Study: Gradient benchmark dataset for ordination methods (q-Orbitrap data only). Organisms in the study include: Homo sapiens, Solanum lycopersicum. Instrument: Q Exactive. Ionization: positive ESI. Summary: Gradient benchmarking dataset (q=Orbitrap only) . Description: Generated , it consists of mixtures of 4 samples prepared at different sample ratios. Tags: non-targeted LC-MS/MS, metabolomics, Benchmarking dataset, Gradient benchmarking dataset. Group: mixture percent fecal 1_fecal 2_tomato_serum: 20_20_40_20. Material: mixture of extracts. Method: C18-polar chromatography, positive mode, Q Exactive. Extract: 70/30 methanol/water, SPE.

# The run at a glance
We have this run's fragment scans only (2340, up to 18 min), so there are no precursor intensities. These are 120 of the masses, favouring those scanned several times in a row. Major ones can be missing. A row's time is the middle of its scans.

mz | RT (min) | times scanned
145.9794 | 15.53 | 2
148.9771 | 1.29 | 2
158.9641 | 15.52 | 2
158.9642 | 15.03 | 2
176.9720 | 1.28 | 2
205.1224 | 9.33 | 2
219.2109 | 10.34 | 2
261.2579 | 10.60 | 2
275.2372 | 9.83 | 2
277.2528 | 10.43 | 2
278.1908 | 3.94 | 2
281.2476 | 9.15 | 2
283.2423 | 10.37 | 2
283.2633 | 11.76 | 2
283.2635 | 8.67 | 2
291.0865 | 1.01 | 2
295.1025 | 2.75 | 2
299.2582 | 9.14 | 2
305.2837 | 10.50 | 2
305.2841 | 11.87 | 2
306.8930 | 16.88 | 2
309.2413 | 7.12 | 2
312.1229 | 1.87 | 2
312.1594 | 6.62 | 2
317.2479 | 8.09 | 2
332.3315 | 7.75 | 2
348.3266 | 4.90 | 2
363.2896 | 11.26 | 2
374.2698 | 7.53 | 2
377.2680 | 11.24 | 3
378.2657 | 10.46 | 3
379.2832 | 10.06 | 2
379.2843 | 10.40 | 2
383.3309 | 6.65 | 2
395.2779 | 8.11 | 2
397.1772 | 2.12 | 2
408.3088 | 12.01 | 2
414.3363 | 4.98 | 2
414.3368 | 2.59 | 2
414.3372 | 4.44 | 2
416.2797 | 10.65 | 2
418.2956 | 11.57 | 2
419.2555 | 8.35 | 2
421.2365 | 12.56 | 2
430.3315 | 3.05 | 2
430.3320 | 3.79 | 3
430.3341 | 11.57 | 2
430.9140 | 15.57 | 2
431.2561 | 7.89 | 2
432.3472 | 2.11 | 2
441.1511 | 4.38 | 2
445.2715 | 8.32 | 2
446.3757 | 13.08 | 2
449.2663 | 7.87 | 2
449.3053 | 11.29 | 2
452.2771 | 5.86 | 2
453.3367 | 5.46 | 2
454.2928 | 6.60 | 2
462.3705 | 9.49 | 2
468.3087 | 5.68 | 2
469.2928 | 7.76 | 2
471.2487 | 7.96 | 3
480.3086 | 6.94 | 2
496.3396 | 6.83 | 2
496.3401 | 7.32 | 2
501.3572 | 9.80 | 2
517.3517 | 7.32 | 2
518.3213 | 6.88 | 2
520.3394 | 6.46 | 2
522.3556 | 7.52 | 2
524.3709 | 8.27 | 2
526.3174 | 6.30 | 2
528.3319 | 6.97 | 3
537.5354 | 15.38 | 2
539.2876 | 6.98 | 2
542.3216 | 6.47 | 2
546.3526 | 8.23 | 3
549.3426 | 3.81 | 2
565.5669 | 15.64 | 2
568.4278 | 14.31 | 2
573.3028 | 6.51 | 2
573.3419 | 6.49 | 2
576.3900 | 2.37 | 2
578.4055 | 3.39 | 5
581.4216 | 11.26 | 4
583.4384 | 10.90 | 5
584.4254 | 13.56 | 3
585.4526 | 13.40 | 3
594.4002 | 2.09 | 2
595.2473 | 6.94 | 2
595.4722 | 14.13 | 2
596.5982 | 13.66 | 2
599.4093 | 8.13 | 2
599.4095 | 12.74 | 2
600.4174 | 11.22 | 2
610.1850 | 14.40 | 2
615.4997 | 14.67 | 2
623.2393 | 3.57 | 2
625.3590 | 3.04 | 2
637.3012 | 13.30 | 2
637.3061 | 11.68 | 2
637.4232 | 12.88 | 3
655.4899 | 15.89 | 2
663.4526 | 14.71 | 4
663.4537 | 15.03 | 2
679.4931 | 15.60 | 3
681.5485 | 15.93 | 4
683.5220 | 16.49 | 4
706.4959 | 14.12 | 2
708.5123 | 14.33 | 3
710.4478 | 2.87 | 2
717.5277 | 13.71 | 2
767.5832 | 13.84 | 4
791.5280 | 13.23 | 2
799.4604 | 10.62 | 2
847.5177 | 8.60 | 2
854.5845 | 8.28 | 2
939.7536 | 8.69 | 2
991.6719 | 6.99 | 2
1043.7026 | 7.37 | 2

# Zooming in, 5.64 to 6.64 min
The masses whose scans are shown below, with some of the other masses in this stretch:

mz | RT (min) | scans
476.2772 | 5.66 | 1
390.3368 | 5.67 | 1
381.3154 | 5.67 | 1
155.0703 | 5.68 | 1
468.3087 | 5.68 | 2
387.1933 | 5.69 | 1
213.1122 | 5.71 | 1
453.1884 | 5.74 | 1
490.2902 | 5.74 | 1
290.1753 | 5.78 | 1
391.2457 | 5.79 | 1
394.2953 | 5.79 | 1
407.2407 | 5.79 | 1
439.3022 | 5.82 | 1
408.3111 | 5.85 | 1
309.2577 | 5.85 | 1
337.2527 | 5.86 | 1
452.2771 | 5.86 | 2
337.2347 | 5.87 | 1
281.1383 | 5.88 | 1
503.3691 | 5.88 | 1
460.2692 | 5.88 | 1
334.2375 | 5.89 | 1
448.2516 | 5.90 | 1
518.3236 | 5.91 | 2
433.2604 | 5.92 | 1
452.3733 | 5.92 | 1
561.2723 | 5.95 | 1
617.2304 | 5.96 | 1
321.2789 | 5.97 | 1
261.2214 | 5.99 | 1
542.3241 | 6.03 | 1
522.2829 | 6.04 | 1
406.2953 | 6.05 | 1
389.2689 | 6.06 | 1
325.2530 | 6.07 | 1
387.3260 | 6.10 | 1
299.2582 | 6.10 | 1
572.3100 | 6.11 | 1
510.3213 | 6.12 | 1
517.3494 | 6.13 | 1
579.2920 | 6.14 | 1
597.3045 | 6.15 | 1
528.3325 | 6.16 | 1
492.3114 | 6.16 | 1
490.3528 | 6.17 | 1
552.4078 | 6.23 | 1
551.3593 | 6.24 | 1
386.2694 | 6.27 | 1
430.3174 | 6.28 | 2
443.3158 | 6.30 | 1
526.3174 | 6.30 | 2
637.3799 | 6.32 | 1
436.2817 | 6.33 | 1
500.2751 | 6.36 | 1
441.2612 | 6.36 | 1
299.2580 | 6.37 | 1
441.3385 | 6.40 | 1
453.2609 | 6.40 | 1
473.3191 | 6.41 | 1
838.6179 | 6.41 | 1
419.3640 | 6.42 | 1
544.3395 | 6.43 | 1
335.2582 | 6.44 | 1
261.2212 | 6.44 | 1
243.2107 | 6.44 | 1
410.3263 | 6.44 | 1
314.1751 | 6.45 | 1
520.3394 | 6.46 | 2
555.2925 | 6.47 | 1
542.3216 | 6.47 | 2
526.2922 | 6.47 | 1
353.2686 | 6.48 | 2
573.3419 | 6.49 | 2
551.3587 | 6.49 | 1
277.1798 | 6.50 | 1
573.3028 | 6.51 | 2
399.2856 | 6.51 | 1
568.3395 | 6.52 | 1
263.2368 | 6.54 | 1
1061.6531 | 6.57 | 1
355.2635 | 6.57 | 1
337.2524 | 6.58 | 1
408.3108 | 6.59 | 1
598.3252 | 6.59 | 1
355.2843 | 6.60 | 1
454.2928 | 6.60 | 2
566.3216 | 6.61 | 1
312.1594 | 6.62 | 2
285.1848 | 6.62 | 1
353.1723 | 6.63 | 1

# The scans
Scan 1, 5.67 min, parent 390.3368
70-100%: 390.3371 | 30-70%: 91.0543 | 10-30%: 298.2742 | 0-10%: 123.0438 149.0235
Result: Ion C25H44NO2+, likely [M]+ of C25H44NO2; structure open. (p = 0.85). Likely class: Benzene and substituted derivatives.
Peaks: 390.3371 = C25H44NO2+ (precursor); 298.2742 = C18H36NO2+ (loss of C7H8); 123.0438 = C7H7O2+; 91.0543 = C7H7+
Chance of each structure for C25H44NO2 [M]+: C[N+](C)(CCCCCCCCCCCCCCCC(=O)O)Cc1ccccc1 (in silico) 0.14; not listed 0.86

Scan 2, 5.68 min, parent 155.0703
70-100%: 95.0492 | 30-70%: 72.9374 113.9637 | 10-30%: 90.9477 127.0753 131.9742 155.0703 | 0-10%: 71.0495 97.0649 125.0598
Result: Composition C8H11O3+; not identified further. Some main peaks are unassigned, so the spectrum may be mixed.

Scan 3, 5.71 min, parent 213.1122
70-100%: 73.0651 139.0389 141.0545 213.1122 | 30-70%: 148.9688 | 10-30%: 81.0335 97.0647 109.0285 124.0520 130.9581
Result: Ion C11H17O4+, likely [M+H]+ of C11H16O4; structure open. (p = 0.82).
Peaks: 213.1122 = C11H17O4+ (precursor); 141.0545 = C7H9O3+ (loss of C4H8O); 139.0389 = C7H7O3+ (loss of C4H10O); 124.0520 = C7H8O2+•; 109.0285 = C6H5O2+; 97.0647 = C6H9O+; 81.0335 = C5H5O+; 73.0651 = C4H9O+

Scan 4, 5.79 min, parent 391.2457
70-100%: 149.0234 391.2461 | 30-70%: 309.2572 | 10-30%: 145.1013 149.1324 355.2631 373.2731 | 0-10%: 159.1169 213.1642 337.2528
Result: Ion C21H36NaO5+, likely [M+Na]+ of C21H36O5; structure open. (p = 0.79).
Peaks: 391.2461 = C21H36NaO5+ (precursor); 213.1642 = C16H21+; 159.1169 = C12H15+; 149.1324 = C11H17+; 149.0234 = C8H5O3+; 145.1013 = C11H13+

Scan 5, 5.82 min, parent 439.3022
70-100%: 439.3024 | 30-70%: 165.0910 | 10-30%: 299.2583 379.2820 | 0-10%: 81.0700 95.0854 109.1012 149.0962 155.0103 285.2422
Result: Neutral losses: C2H4O2 to 379.2820. Fragments with one fitting formula: 165.0910 C10H13O2+, 149.0962 C10H13O+, 109.1012 C8H13+, 95.0854 C7H11+, 81.0700 C6H9+.

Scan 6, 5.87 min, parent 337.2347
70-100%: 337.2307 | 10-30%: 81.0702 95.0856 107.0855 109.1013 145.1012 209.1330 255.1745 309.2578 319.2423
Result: Fragments with one fitting formula: 109.1013 C8H13+, 107.0855 C8H11+, 95.0856 C7H11+, 81.0702 C6H9+.

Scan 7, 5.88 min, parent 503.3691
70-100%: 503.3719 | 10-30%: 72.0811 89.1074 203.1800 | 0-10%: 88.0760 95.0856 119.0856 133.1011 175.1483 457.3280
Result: Formula candidates: C26H51N2O7+, score 0.66. If C26H51N2O7+: assigned product ions: 457.3280 C24H45N2O6+, 203.1800 C15H23+, 175.1483 C13H19+, 133.1011 C10H13+, 119.0856 C9H11+, 95.0856 C7H11+, 89.1074 C4H13N2+, 88.0760 C4H10NO+, 72.0811 C4H10N+. Neutral losses: C2H6O to 457.3280.

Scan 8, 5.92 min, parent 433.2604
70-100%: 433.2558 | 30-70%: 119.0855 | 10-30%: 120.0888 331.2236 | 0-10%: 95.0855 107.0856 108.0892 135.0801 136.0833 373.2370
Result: Fragments with one fitting formula: 135.0801 C9H11O+, 119.0855 C9H11+, 107.0856 C8H11+, 95.0855 C7H11+.

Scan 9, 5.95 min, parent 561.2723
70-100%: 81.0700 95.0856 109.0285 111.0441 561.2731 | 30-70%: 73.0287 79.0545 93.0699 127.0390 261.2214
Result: Ion formula probably C27H45O10S+. (p = 0.76).
Peaks: 561.2731 = C27H45O10S+ (precursor); 261.2214 = C18H29O+; 127.0390 = C6H7O3+; 111.0441 = C6H7O2+; 109.0285 = C6H5O2+; 95.0856 = C7H11+; 93.0699 = C7H9+; 81.0700 = C6H9+; 79.0545 = C6H7+; 73.0287 = C3H5O2+

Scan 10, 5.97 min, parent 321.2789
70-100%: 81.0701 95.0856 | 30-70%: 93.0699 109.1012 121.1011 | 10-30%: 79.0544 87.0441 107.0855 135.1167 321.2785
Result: Composition C21H37O2+; not identified further. (p = 1.00).
Peaks: 321.2785 = C21H37O2+ (precursor); 109.1012 = C8H13+; 107.0855 = C8H11+; 95.0856 = C7H11+; 93.0699 = C7H9+; 87.0441 = C4H7O2+; 81.0701 = C6H9+; 79.0544 = C6H7+

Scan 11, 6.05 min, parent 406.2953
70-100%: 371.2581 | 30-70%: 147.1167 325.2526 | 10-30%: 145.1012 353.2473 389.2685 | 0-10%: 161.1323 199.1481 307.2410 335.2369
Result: Tentatively 3,12-Diketocholanic acid, CC(CCC(=O)O)C1CCC2C3CCC4CC(=O)CCC4(C)C3CC(=O)C12C or a related isomer (C24H36O4, [M+NH4]+). (p = 0.52). Likely class: Steroids and steroid derivatives.
Peaks: 389.2685 = C24H37O4+ (loss of NH3); 371.2581 = C24H35O3+ (loss of H2O + NH3); 353.2473 = C24H33O2+ (loss of 2 H2O + NH3); 335.2369 = C24H31O+; 325.2526 = C23H33O+; 307.2410 = C23H31+; 199.1481 = C15H19+; 161.1323 = C12H17+; 147.1167 = C11H15+; 145.1012 = C11H13+
Chance of each structure for C24H36O4 [M+NH4]+: 3,12-Diketocholanic acid, CC(CCC(=O)O)C1CCC2C3CCC4CC(=O)CCC4(C)C3CC(=O)C12C 0.27; 3,7-Diketocholanic acid, CC(CCC(=O)O)C1CCC2C3C(=O)CC4CC(=O)CCC4(C)C3CCC12C 0.07; not listed 0.66

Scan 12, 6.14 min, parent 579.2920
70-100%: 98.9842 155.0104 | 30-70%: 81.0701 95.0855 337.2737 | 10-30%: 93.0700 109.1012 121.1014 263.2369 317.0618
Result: Ion formula probably C27H48O11P+. (p = 0.81). Likely class: Glycerophospholipids.
Peaks: 337.2737 = C21H37O3+; 263.2369 = C18H31O+; 155.0104 = C3H8O5P+; 109.1012 = C8H13+; 98.9842 = H4O4P+; 95.0855 = C7H11+; 93.0700 = C7H9+; 81.0701 = C6H9+

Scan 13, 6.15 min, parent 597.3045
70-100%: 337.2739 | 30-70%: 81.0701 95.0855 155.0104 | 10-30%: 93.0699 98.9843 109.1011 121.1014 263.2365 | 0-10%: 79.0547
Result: Probably LPI 18:2, C27H49O12P, as [M+H]+. (p = 0.85).
Peaks: 337.2739 = C21H37O3+; 263.2365 = C18H31O+; 155.0104 = C3H8O5P+; 109.1011 = C8H13+; 98.9843 = H4O4P+; 95.0855 = C7H11+; 93.0699 = C7H9+; 81.0701 = C6H9+; 79.0547 = C6H7+

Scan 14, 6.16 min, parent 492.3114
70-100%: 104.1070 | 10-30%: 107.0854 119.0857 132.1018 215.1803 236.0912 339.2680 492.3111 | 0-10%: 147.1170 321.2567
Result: Ion C31H42NO4+, likely [M+H-2H2O]+ of C31H45NO6; structure open. (p = 0.76).
Peaks: 492.3111 = C31H42NO4+ (precursor); 339.2680 = C24H35O+; 321.2567 = C24H33+; 236.0912 = C12H14NO4+; 215.1803 = C16H23+; 147.1170 = C11H15+; 132.1018 = C6H14NO2+; 119.0857 = C9H11+; 107.0854 = C8H11+; 104.1070 = C5H14NO+
Chance of each structure for C31H45NO6 [M+H-2H2O]+: CC(CCC(=O)Nc1ccc(O)c(C(=O)O)c1)C1CCC2C3CCC4CC(O)CCC4(C)C3CC(O)C12C (in silico) 0.19; not listed 0.81

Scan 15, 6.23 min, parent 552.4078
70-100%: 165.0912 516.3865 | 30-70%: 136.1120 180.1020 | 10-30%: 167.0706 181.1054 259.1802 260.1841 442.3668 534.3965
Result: Neutral losses: H2O to 534.3965, 2 H2O to 516.3865. Fragments with one fitting formula: 167.0706 C9H11O3+, 165.0912 C10H13O2+, 136.1120 C9H14N+.

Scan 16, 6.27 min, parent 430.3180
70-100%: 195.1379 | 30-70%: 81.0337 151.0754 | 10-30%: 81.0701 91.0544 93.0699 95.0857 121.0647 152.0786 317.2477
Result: Ion C23H44NO6+, likely [M+NH4]+ of C23H40O6; structure open. (p = 0.77).
Peaks: 317.2477 = C21H33O2+; 195.1379 = C12H19O2+; 151.0754 = C9H11O2+; 121.0647 = C8H9O+; 95.0857 = C7H11+; 93.0699 = C7H9+; 91.0544 = C7H7+; 81.0701 = C6H9+; 81.0337 = C5H5O+

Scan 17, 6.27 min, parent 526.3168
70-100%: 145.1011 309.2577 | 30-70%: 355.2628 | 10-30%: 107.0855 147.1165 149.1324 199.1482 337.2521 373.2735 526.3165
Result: Ion formula probably C31H44NO6+. This scan alone may not settle the call. (p = 0.77).
Peaks: 526.3165 = C31H44NO6+ (precursor); 373.2735 = C24H37O3+; 355.2628 = C24H35O2+; 337.2521 = C24H33O+; 309.2577 = C23H33+; 199.1482 = C15H19+; 149.1324 = C11H17+; 147.1165 = C11H15+; 145.1011 = C11H13+; 107.0855 = C8H11+

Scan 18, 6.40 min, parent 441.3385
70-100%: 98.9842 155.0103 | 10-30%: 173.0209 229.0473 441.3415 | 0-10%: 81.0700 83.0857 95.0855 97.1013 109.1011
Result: Fragments with one fitting formula: 97.1013 C7H13+, 95.0855 C7H11+, 83.0857 C6H11+.

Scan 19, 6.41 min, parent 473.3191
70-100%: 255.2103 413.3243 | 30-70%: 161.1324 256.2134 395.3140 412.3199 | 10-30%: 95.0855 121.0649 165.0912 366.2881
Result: Fragments with one fitting formula: 165.0912 C10H13O2+, 161.1324 C12H17+, 121.0649 C8H9O+, 95.0855 C7H11+.

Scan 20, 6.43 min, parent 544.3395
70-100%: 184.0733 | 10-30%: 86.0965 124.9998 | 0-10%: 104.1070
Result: Level 3: LPC 20:4 | C28H50NO7P | [M+H]+.
Peaks: 184.0733 = C5H15NO4P+; 124.9998 = C2H6O4P+; 104.1070 = C5H14NO+; 86.0965 = C5H12N+

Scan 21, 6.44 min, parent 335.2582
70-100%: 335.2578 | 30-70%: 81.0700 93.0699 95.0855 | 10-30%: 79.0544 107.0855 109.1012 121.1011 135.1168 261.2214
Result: Composition C21H35O3+; not identified further. (p = 1.00).
Peaks: 335.2578 = C21H35O3+ (precursor); 261.2214 = C18H29O+ (loss of C3H6O2); 109.1012 = C8H13+; 107.0855 = C8H11+; 95.0855 = C7H11+; 93.0699 = C7H9+; 81.0700 = C6H9+; 79.0544 = C6H7+

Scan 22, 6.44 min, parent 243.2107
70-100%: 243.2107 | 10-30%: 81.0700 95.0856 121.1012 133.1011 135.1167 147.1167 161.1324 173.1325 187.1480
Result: Composition C18H27+; not identified further. Possibly formed in the source. (p = 1.00).
Peaks: 243.2107 = C18H27+ (precursor); 187.1480 = C14H19+ (loss of C4H8); 173.1325 = C13H17+ (loss of C5H10); 161.1324 = C12H17+ (loss of C6H10); 147.1167 = C11H15+ (loss of C7H12); 133.1011 = C10H13+; 95.0856 = C7H11+; 81.0700 = C6H9+

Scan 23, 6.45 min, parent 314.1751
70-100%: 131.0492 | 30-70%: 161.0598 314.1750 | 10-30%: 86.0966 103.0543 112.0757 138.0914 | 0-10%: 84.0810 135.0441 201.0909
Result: Composition C19H24NO3+; not identified further. (p = 1.00). Likely class: Benzodioxoles.
Peaks: 314.1750 = C19H24NO3+ (precursor); 201.0909 = C13H13O2+; 161.0598 = C10H9O2+; 138.0914 = C8H12NO+; 135.0441 = C8H7O2+; 131.0492 = C9H7O+; 112.0757 = C6H10NO+; 103.0543 = C8H7+; 86.0966 = C5H12N+; 84.0810 = C5H10N+

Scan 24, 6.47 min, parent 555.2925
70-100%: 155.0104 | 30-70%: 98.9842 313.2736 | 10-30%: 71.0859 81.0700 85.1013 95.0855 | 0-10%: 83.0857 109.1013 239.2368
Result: [M+H-H2O]+ of LPI 16:0, C25H49O12P. (p = 0.91).
Peaks: 313.2736 = C19H37O3+; 239.2368 = C16H31O+; 155.0104 = C3H8O5P+; 109.1013 = C8H13+; 98.9842 = H4O4P+; 95.0855 = C7H11+; 85.1013 = C6H13+; 83.0857 = C6H11+; 81.0700 = C6H9+; 71.0859 = C5H11+

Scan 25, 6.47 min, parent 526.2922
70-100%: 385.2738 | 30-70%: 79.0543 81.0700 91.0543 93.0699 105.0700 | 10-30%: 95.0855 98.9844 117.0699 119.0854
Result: LPE 22:6, C27H44NO7P, [M+H]+; lysophosphatidylethanolamine by its class-specific fragments.
Peaks: 385.2738 = C25H37O3+; 119.0854 = C9H11+; 117.0699 = C9H9+; 105.0700 = C8H9+; 98.9844 = H4O4P+; 95.0855 = C7H11+; 93.0699 = C7H9+; 91.0543 = C7H7+; 81.0700 = C6H9+; 79.0543 = C6H7+

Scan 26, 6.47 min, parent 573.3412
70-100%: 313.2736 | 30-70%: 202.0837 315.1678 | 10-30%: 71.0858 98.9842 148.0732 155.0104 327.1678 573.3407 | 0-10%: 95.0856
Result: Fragments with one fitting formula: 95.0856 C7H11+, 71.0858 C5H11+.

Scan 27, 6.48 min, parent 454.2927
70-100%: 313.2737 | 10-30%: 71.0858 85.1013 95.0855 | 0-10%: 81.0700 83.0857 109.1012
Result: Level 3: LPE 16:0 | C21H44NO7P | [M+H]+.
Peaks: 313.2737 = C19H37O3+; 109.1012 = C8H13+; 95.0855 = C7H11+; 85.1013 = C6H13+; 83.0857 = C6H11+; 81.0700 = C6H9+; 71.0858 = C5H11+

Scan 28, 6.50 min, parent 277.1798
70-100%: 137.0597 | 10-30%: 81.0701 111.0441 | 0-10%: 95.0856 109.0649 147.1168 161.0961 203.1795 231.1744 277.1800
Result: Composition C17H25O3+; not identified further. (p = 1.00).
Peaks: 277.1800 = C17H25O3+ (precursor); 231.1744 = C16H23O+ (loss of CH2O2); 203.1795 = C15H23+ (loss of C2H2O3); 161.0961 = C11H13O+; 147.1168 = C11H15+; 137.0597 = C8H9O2+; 111.0441 = C6H7O2+; 109.0649 = C7H9O+; 95.0856 = C7H11+; 81.0701 = C6H9+

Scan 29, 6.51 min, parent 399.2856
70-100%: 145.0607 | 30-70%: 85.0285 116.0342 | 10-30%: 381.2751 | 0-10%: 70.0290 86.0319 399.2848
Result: Composition C21H39N2O5+; not identified further. (p = 0.90). Likely class: Carboxylic acids and derivatives. This scan alone may not settle the call.
Peaks: 399.2848 = C21H39N2O5+ (precursor); 381.2751 = C21H37N2O4+ (loss of H2O); 145.0607 = C5H9N2O3+; 116.0342 = C4H6NO3+; 85.0285 = C4H5O2+; 70.0290 = C3H4NO+

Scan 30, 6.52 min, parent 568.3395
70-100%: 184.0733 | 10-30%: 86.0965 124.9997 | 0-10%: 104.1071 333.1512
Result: lysophosphatidylcholine; LPC 22:6; C30H50NO7P; [M+H]+.
Peaks: 184.0733 = C5H15NO4P+; 124.9997 = C2H6O4P+; 104.1071 = C5H14NO+; 86.0965 = C5H12N+

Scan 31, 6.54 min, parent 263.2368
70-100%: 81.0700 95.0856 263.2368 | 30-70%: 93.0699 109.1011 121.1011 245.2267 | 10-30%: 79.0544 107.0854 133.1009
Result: Composition C18H31O+; not identified further. Possibly formed in the source. (p = 1.00).
Peaks: 263.2368 = C18H31O+ (precursor); 245.2267 = C18H29+ (loss of H2O); 133.1009 = C10H13+; 109.1011 = C8H13+; 107.0854 = C8H11+; 95.0856 = C7H11+; 93.0699 = C7H9+; 81.0700 = C6H9+; 79.0544 = C6H7+

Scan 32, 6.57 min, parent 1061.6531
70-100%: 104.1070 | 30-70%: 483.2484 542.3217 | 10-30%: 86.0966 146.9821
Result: Composition C52H100N2NaO14P2+; not identified further. (p = 0.91). Likely class: Glycerophospholipids.
Peaks: 146.9821 = C2H5NaO4P+; 104.1070 = C5H14NO+; 86.0966 = C5H12N+

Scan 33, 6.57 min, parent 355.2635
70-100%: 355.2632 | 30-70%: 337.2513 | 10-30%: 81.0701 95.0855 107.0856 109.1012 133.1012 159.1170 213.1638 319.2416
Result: Composition C24H35O2+; not identified further. (p = 1.00). Likely class: Steroids and steroid derivatives. Possibly formed in the source.
Peaks: 355.2632 = C24H35O2+ (precursor); 319.2416 = C24H31+ (loss of 2 H2O); 213.1638 = C16H21+; 159.1170 = C12H15+; 133.1012 = C10H13+; 109.1012 = C8H13+; 107.0856 = C8H11+; 95.0855 = C7H11+; 81.0701 = C6H9+

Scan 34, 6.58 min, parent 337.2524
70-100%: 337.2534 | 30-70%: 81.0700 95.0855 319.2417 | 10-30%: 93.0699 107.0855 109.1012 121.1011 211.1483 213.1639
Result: Ion formula probably C24H33O+. (p = 0.80).
Peaks: 337.2534 = C24H33O+ (precursor); 319.2417 = C24H31+ (loss of H2O); 213.1639 = C16H21+; 211.1483 = C16H19+; 109.1012 = C8H13+; 107.0855 = C8H11+; 95.0855 = C7H11+; 93.0699 = C7H9+; 81.0700 = C6H9+

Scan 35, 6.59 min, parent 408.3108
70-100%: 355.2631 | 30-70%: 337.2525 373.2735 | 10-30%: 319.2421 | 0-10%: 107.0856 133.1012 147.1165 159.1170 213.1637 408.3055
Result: Composition C24H42NO4+; not identified further. (p = 1.00). Likely class: Steroids and steroid derivatives.
Peaks: 373.2735 = C24H37O3+ (loss of H2O + NH3); 355.2631 = C24H35O2+ (loss of 2 H2O + NH3); 337.2525 = C24H33O+; 319.2421 = C24H31+; 213.1637 = C16H21+; 159.1170 = C12H15+; 147.1165 = C11H15+; 133.1012 = C10H13+; 107.0856 = C8H11+

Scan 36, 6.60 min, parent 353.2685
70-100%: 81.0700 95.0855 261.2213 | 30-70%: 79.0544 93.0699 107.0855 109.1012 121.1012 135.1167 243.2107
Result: [M+H]+ of MG 18:3, C21H36O4. (p = 0.93).
Peaks: 261.2213 = C18H29O+ (loss of C3H8O3); 243.2107 = C18H27+; 109.1012 = C8H13+; 107.0855 = C8H11+; 95.0855 = C7H11+; 93.0699 = C7H9+; 81.0700 = C6H9+; 79.0544 = C6H7+

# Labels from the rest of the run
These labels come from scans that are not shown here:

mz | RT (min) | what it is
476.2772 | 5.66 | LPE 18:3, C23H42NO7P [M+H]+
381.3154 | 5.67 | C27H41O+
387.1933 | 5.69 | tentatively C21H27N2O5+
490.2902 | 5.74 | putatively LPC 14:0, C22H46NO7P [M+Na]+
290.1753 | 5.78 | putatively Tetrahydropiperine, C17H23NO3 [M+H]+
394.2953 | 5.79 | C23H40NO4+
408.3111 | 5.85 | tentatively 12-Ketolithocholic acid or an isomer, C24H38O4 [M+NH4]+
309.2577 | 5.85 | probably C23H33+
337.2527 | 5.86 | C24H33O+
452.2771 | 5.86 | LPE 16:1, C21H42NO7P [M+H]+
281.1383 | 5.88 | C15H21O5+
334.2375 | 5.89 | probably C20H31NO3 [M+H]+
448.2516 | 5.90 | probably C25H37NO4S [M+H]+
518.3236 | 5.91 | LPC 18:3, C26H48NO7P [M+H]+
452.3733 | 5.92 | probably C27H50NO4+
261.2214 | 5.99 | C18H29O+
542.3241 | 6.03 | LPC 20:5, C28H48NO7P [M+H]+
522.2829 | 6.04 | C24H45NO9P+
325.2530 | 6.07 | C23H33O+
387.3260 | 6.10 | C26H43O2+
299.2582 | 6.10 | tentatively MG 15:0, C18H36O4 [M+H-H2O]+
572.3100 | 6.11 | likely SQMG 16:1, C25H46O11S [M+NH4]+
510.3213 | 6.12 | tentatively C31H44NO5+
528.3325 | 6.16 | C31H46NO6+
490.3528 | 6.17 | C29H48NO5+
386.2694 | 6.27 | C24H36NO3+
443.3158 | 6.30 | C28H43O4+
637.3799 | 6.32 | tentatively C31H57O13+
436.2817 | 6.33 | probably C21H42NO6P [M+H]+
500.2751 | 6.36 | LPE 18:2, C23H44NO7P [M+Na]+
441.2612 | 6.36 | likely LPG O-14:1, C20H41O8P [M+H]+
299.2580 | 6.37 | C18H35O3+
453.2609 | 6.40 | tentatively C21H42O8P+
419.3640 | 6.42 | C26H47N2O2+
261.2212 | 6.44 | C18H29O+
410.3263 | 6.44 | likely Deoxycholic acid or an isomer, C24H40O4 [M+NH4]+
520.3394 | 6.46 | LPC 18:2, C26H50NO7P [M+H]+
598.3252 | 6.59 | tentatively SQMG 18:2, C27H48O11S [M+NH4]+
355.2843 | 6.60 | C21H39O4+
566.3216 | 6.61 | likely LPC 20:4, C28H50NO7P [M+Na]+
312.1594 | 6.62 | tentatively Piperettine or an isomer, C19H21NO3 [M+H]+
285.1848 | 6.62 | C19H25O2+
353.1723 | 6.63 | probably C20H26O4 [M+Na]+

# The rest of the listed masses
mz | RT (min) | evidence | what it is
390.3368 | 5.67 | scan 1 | probably C25H44NO2 [M]+
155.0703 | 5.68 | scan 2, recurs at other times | probably C8H11O3+ (the spectrum may be mixed) (perhaps background, or a peak's tail)
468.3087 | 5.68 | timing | probably [M+H]+ of the molecule that gives 490.2902 (putatively LPC 14:0)
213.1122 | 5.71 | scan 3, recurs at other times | probably C11H16O4 [M+H]+ (perhaps background, or a peak's tail)
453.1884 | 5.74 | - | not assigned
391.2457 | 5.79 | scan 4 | probably C21H36O5 [M+Na]+
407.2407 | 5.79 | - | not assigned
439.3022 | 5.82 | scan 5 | not assigned
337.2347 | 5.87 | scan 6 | not assigned
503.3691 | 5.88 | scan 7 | not assigned
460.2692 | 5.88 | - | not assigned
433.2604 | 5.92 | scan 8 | not assigned
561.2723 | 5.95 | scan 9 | tentatively C27H45O10S+
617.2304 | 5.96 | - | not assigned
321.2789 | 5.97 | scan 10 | C21H37O2+
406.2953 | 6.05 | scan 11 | tentatively 3,12-Diketocholanic acid or an isomer, C24H36O4 [M+NH4]+
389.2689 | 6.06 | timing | probably [M+H]+ of the molecule that gives 406.2953 (tentatively 3,12-Diketocholanic acid or an isomer)
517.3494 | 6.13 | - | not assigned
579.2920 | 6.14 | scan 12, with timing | probably [M+H-H2O]+ of the molecule that gives 597.3045 (likely LPI 18:2)
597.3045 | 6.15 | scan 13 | likely LPI 18:2, C27H49O12P [M+H]+
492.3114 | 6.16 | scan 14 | probably C31H45NO6 [M+H-2H2O]+
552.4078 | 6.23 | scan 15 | not assigned
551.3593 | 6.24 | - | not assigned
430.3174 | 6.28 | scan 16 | probably C23H40O6 [M+NH4]+
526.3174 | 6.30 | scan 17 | tentatively C31H44NO6+
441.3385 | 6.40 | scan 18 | not assigned
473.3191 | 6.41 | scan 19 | not assigned
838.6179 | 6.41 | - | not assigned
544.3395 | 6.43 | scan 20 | LPC 20:4, C28H50NO7P [M+H]+
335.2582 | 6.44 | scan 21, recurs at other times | C21H35O3+ (perhaps background, or a peak's tail)
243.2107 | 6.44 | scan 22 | C18H27+
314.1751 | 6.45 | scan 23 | C19H24NO3+
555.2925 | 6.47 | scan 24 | LPI 16:0, C25H49O12P [M+H-H2O]+
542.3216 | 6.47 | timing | probably [M+Na]+ of the molecule that gives 520.3394 (LPC 18:2)
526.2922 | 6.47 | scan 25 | LPE 22:6, C27H44NO7P [M+H]+
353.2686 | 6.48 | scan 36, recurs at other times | MG 18:3, C21H36O4 [M+H]+ (perhaps background, or a peak's tail)
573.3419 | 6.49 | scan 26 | not assigned
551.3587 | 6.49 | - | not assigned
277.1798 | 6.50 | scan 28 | C17H25O3+
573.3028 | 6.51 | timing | probably [M+H]+ of the molecule that gives 555.2925 (LPI 16:0)
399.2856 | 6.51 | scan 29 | probably C21H39N2O5+
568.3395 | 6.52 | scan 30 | LPC 22:6, C30H50NO7P [M+H]+
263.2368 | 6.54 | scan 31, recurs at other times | C18H31O+ (perhaps background, or a peak's tail)
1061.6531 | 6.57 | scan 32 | C52H100N2NaO14P2+
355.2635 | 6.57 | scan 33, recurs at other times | C24H35O2+ (perhaps background, or a peak's tail)
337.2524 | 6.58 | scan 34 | tentatively C24H33O+
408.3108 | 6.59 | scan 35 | C24H42NO4+
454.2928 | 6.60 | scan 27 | LPE 16:0, C21H44NO7P [M+H]+

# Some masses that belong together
- At 5.74 min, 2 masses probably come from one molecule, putatively LPC 14:0 (C22H46NO7P): 490.2902 [M+Na]+ and 468.3087 [M+H]+.
- At 6.05 min, 2 masses probably come from one molecule, tentatively 3,12-Diketocholanic acid or an isomer (C24H36O4): 406.2953 [M+NH4]+ and 389.2689 [M+H]+.
- At 6.15 min, 2 masses probably come from one molecule, likely LPI 18:2 (C27H49O12P): 597.3045 [M+H]+ and 579.2920 [M+H-H2O]+.
- At 6.46 min, 2 masses probably come from one molecule, LPC 18:2 (C26H50NO7P): 520.3394 [M+H]+ and 542.3216 [M+Na]+.
- At 6.47 min, 2 masses probably come from one molecule, LPI 16:0 (C25H49O12P): 555.2925 [M+H-H2O]+ and 573.3028 [M+H]+.